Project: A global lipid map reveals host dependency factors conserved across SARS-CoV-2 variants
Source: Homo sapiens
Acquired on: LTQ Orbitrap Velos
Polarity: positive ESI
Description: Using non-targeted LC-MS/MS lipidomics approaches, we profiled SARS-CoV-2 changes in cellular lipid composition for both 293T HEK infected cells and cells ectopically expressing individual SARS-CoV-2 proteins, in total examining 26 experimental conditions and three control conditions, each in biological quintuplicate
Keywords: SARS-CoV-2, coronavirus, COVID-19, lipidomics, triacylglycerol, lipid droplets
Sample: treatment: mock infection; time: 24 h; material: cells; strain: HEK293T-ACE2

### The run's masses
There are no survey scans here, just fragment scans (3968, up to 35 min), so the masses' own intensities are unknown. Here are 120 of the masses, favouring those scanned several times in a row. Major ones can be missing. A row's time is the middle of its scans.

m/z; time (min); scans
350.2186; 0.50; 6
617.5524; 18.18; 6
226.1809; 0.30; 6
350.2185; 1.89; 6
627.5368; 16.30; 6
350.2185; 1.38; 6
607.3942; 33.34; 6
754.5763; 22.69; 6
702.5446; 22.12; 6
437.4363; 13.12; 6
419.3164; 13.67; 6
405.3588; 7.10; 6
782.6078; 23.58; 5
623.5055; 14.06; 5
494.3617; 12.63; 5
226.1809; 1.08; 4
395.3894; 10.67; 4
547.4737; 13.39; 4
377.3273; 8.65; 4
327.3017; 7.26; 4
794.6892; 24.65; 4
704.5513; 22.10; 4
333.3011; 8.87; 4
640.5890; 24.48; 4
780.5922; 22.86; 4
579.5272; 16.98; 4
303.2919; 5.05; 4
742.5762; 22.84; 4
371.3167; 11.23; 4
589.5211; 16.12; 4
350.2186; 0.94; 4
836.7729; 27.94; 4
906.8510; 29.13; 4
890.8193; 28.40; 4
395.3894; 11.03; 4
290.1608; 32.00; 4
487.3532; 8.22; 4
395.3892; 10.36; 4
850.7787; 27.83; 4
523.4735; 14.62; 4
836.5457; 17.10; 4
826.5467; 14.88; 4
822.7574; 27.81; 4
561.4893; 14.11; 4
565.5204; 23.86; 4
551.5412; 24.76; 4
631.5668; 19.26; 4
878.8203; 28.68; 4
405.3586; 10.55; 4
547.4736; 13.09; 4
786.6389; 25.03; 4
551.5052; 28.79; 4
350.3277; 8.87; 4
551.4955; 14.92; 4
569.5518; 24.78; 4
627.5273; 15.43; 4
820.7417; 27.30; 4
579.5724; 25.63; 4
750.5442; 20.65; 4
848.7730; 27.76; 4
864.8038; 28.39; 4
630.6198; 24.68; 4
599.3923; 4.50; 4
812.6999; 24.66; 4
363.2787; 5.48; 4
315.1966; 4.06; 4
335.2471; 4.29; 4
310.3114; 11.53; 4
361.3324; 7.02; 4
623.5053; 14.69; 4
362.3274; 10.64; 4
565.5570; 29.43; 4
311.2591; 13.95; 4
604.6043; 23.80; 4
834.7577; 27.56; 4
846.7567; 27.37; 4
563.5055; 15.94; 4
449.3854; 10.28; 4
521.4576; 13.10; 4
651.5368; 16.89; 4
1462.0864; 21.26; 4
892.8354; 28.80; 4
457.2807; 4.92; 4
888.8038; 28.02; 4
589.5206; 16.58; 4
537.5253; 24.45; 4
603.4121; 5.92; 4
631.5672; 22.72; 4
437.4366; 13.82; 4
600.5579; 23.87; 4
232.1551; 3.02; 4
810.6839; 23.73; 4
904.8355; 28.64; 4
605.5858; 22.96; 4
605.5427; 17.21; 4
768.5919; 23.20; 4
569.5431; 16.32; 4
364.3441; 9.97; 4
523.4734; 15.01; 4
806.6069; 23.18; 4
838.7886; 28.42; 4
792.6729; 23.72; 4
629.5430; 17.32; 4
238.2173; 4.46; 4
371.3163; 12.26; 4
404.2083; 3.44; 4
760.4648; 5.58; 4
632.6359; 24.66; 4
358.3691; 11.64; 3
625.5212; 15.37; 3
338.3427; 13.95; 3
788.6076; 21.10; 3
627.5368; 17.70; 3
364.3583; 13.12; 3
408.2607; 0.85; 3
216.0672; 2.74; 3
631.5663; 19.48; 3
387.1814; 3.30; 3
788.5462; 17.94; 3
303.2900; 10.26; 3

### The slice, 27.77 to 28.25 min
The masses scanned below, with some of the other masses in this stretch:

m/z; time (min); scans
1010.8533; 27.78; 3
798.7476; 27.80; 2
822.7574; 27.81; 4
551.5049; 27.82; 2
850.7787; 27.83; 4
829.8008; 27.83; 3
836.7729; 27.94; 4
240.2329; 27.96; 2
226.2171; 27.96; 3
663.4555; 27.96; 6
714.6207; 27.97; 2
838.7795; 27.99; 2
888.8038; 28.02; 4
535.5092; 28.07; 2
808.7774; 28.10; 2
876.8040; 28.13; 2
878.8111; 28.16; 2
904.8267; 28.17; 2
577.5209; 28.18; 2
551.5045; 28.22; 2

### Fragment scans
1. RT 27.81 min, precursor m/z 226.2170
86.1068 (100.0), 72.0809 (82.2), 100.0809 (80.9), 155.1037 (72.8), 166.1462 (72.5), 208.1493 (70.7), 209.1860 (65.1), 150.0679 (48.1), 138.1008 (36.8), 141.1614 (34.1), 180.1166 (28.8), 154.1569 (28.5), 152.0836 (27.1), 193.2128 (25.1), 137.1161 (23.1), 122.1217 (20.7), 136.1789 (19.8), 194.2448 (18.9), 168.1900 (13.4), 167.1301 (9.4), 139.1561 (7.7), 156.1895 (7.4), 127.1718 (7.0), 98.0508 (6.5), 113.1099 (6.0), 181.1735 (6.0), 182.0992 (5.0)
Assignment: Tentative composition C14H28NO+. Some main peaks are unassigned, so the spectrum may be mixed.

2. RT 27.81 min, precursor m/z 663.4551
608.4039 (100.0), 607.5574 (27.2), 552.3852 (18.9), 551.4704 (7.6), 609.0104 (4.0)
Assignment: Ion formula C42H64O4P+; adduct and structure open. A better scan would help confirm this.

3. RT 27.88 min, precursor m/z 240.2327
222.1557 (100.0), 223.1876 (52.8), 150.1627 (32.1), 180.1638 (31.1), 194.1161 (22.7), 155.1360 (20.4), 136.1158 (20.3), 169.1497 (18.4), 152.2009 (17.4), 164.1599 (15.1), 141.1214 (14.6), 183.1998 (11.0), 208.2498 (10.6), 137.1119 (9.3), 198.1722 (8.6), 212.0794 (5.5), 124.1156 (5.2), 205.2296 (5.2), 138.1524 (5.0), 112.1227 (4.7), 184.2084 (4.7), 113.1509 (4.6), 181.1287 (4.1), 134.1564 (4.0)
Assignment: Tentative composition C15H30NO+. A better scan would help confirm this. Some main peaks are unassigned, so the spectrum may be mixed.

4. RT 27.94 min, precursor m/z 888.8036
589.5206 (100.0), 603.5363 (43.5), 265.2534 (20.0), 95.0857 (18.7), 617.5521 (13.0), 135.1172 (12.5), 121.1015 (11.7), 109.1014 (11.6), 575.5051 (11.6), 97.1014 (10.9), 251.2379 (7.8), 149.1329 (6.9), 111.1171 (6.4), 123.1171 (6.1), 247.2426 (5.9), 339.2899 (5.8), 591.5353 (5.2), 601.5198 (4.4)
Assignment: Lipid: TG 53:3 (C56H102O6, [M+NH4]+).
Fragment ions: 95.0857: C7H11+ | 97.1014: C7H13+ | 109.1014: C8H13+ | 111.1171: C8H15+ | 121.1015: C9H13+ | 123.1171: C9H15+ | 135.1172: C10H15+ | 149.1329: C11H17+ | 247.2426: C18H31+ | 251.2379: C17H31O+ | 265.2534: C18H33O+ | 339.2899: C21H39O3+ | 575.5051: C37H67O4+ | 589.5206: C38H69O4+ | 591.5353: C38H71O4+ | 601.5198: C39H69O4+ | 603.5363: C39H71O4+ | 617.5521: C40H73O4+

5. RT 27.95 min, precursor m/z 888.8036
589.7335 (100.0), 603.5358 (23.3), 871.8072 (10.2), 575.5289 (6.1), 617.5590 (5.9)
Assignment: Tentative composition C56H106NO6+.

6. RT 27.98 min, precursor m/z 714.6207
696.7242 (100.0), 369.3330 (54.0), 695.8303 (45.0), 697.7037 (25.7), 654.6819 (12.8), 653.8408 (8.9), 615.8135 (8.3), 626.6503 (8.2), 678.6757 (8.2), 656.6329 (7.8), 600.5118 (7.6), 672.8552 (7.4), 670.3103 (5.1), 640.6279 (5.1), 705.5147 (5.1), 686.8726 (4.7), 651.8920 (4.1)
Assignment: Tentative composition C49H80NO2+. A better scan would help confirm this.

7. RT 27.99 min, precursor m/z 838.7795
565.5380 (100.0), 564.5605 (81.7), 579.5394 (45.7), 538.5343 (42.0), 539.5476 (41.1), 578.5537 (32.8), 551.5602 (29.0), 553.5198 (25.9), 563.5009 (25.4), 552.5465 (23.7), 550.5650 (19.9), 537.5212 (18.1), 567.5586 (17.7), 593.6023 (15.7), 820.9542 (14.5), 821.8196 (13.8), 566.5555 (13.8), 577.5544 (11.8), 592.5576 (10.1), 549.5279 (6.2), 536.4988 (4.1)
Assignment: Tentative composition C52H102NO6+. The selected precursor is its M+2 isotope peak.

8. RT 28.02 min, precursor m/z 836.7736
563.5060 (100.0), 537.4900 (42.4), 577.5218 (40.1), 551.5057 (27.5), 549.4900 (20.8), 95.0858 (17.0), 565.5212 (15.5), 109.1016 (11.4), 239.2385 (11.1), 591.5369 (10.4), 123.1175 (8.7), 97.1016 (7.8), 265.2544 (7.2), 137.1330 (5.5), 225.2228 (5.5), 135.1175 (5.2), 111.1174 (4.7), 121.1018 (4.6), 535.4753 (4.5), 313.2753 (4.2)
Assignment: [M+NH4]+ of TG 49:1, C52H98O6 (rule-based lipid annotation).
Fragment ions: 95.0858: C7H11+ | 97.1016: C7H13+ | 109.1016: C8H13+ | 111.1174: C8H15+ | 121.1018: C9H13+ | 123.1175: C9H15+ | 135.1175: C10H15+ | 137.1330: C10H17+ | 225.2228: C15H29O+ | 239.2385: C16H31O+ | 265.2544: C18H33O+ | 313.2753: C19H37O3+ | 535.4753: C34H63O4+ | 537.4900: C34H65O4+ | 549.4900: C35H65O4+ | 551.5057: C35H67O4+ | 563.5060: C36H67O4+ | 565.5212: C36H69O4+ | 577.5218: C37H69O4+ | 591.5369: C38H71O4+

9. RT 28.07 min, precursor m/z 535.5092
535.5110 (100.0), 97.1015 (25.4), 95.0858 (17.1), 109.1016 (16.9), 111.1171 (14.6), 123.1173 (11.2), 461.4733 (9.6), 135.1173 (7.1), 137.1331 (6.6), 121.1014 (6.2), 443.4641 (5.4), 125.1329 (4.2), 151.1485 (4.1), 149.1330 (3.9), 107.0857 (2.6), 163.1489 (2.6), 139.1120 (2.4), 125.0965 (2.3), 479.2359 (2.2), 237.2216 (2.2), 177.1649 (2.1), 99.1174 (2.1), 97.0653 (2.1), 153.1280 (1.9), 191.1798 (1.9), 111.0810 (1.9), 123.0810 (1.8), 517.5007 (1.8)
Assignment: Tentative composition C35H67O3+.
Fragment ions: 95.0858: C7H11+ | 97.0653: C6H9O+ | 97.1015: C7H13+ | 99.1174: C7H15+ | 107.0857: C8H11+ | 109.1016: C8H13+ | 111.0810: C7H11O+ | 111.1171: C8H15+ | 121.1014: C9H13+ | 123.0810: C8H11O+ | 123.1173: C9H15+ | 125.0965: C8H13O+ | 125.1329: C9H17+ | 135.1173: C10H15+ | 137.1331: C10H17+ | 139.1120: C9H15O+ | 149.1330: C11H17+ | 151.1485: C11H19+ | 153.1280: C10H17O+ | 163.1489: C12H19+ | 177.1649: C13H21+ | 191.1798: C14H23+ | 237.2216: C16H29O+ | 443.4641: C32H59+ loss of C3H8O3 | 461.4733: C32H61O+ loss of C3H6O2 | 517.5007: C35H65O2+ loss of H2O | 535.5110: precursor

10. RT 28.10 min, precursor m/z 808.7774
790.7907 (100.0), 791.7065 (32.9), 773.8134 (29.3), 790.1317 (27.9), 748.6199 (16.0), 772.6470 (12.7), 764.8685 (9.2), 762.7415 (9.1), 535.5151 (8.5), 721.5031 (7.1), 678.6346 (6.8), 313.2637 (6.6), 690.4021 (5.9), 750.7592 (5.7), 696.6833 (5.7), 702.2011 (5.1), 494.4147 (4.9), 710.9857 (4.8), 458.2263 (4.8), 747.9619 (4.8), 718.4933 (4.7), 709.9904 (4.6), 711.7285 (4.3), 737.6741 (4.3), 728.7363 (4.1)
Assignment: Tentative composition C51H102NO5+. A better scan would help confirm this.

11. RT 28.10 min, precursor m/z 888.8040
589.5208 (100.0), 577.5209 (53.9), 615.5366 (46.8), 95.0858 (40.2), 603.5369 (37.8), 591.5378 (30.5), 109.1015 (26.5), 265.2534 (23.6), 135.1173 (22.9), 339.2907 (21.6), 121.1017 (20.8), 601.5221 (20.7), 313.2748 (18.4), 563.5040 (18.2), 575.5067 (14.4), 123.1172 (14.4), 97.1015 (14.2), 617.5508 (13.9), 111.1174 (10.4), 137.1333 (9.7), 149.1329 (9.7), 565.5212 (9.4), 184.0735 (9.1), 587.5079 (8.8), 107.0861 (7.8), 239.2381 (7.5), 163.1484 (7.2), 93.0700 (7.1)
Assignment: Lipid: TG 53:3 (C56H102O6, [M+NH4]+).
Fragment ions: 93.0700: C7H9+ | 95.0858: C7H11+ | 97.1015: C7H13+ | 107.0861: C8H11+ | 109.1015: C8H13+ | 111.1174: C8H15+ | 121.1017: C9H13+ | 123.1172: C9H15+ | 135.1173: C10H15+ | 137.1333: C10H17+ | 149.1329: C11H17+ | 163.1484: C12H19+ | 239.2381: C16H31O+ | 265.2534: C18H33O+ | 313.2748: C19H37O3+ | 339.2907: C21H39O3+ | 563.5040: C36H67O4+ | 565.5212: C36H69O4+ | 575.5067: C37H67O4+ | 577.5209: C37H69O4+ | 587.5079: C38H67O4+ | 589.5208: C38H69O4+ | 591.5378: C38H71O4+ | 601.5221: C39H69O4+ | 603.5369: C39H71O4+ | 615.5366: C40H71O4+ | 617.5508: C40H73O4+

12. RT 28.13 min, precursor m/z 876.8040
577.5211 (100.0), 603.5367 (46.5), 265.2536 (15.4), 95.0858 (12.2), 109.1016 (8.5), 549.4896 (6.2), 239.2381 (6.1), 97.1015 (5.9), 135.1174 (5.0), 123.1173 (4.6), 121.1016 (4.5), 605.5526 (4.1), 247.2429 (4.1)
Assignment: [M+NH4]+ of TG 52:2, C55H102O6 (rule-based lipid annotation).
Fragment ions: 95.0858: C7H11+ | 97.1015: C7H13+ | 109.1016: C8H13+ | 121.1016: C9H13+ | 123.1173: C9H15+ | 135.1174: C10H15+ | 239.2381: C16H31O+ | 247.2429: C18H31+ | 265.2536: C18H33O+ | 549.4896: C35H65O4+ | 577.5211: C37H69O4+ | 603.5367: C39H71O4+ | 605.5526: C39H73O4+

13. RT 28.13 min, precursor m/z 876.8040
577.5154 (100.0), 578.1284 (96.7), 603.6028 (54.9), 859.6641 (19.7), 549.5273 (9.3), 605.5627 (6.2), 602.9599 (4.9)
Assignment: Tentative composition C55H106NO6+.

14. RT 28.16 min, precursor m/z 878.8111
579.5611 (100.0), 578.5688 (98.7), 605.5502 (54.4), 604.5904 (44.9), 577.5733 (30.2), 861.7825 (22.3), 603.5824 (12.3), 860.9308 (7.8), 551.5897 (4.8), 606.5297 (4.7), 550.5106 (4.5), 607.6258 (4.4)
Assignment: Ion formula C55H106NO6+; adduct and structure open. The selected precursor is its M+2 isotope peak.

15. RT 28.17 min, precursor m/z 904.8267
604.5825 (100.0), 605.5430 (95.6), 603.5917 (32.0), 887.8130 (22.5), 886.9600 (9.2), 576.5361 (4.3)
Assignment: Ion formula C57H108NO6+; adduct and structure open. The selected precursor is its M+2 isotope peak.

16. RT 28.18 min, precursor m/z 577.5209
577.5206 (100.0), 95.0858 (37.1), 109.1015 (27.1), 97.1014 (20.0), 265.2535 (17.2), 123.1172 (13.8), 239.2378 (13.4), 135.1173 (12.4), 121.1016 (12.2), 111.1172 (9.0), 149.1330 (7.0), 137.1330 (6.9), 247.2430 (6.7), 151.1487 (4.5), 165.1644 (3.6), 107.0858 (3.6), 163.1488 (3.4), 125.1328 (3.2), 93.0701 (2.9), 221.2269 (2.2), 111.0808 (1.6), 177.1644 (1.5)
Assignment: Ion formula C37H69O4+; adduct and structure open. Likely class: Glycerolipids.
Fragment ions: 93.0701: C7H9+ | 95.0858: C7H11+ | 97.1014: C7H13+ | 107.0858: C8H11+ | 109.1015: C8H13+ | 111.0808: C7H11O+ | 111.1172: C8H15+ | 121.1016: C9H13+ | 123.1172: C9H15+ | 125.1328: C9H17+ | 135.1173: C10H15+ | 137.1330: C10H17+ | 149.1330: C11H17+ | 151.1487: C11H19+ | 163.1488: C12H19+ | 165.1644: C12H21+ | 177.1644: C13H21+ | 221.2269: C16H29+ | 239.2378: C16H31O+ | 247.2430: C18H31+ | 265.2535: C18H33O+ | 577.5206: precursor

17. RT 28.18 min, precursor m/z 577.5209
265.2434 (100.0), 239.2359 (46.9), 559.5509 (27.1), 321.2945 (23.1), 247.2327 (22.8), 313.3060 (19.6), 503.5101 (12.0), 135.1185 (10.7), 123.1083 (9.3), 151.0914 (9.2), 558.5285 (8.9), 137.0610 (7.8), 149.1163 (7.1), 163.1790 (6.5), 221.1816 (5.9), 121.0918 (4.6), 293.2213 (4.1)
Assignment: Tentative composition C37H69O4+. Some main peaks are unassigned, so the spectrum may be mixed.

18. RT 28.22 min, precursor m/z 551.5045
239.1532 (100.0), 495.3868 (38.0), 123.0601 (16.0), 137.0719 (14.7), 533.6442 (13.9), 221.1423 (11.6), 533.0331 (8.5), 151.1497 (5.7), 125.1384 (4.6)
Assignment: Ion formula C35H67O4+; adduct and structure open. A better scan would help confirm this. Some main peaks are unassigned, so the spectrum may be mixed.

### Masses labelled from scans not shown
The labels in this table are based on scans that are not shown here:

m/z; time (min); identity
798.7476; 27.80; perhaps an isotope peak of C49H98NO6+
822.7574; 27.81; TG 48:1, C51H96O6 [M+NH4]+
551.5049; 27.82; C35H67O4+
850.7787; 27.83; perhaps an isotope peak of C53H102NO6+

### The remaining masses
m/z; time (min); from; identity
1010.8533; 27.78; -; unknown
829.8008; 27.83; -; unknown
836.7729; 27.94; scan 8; TG 49:1, C52H98O6 [M+NH4]+
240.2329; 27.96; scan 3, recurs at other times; tentatively C15H30NO+ (the spectrum may be mixed) (perhaps background, or a peak's tail)
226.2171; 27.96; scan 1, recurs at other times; tentatively C14H28NO+ (the spectrum may be mixed) (perhaps background, or a peak's tail)
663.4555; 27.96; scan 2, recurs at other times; probably C42H64O4P+ (perhaps background, or a peak's tail)
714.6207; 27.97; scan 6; tentatively C49H80NO2+
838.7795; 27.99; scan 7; perhaps an isotope peak of C52H102NO6+
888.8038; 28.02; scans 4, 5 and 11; TG 53:3, C56H102O6 [M+NH4]+
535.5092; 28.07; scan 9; tentatively C35H67O3+
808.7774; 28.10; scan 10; tentatively C51H102NO5+
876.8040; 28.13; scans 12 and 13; TG 52:2, C55H102O6 [M+NH4]+
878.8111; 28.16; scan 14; perhaps an isotope peak of C55H106NO6+
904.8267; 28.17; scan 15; perhaps an isotope peak of C57H108NO6+
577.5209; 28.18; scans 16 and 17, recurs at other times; C37H69O4+ (perhaps background, or a peak's tail)
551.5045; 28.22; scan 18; probably C35H67O4+ (the spectrum may be mixed)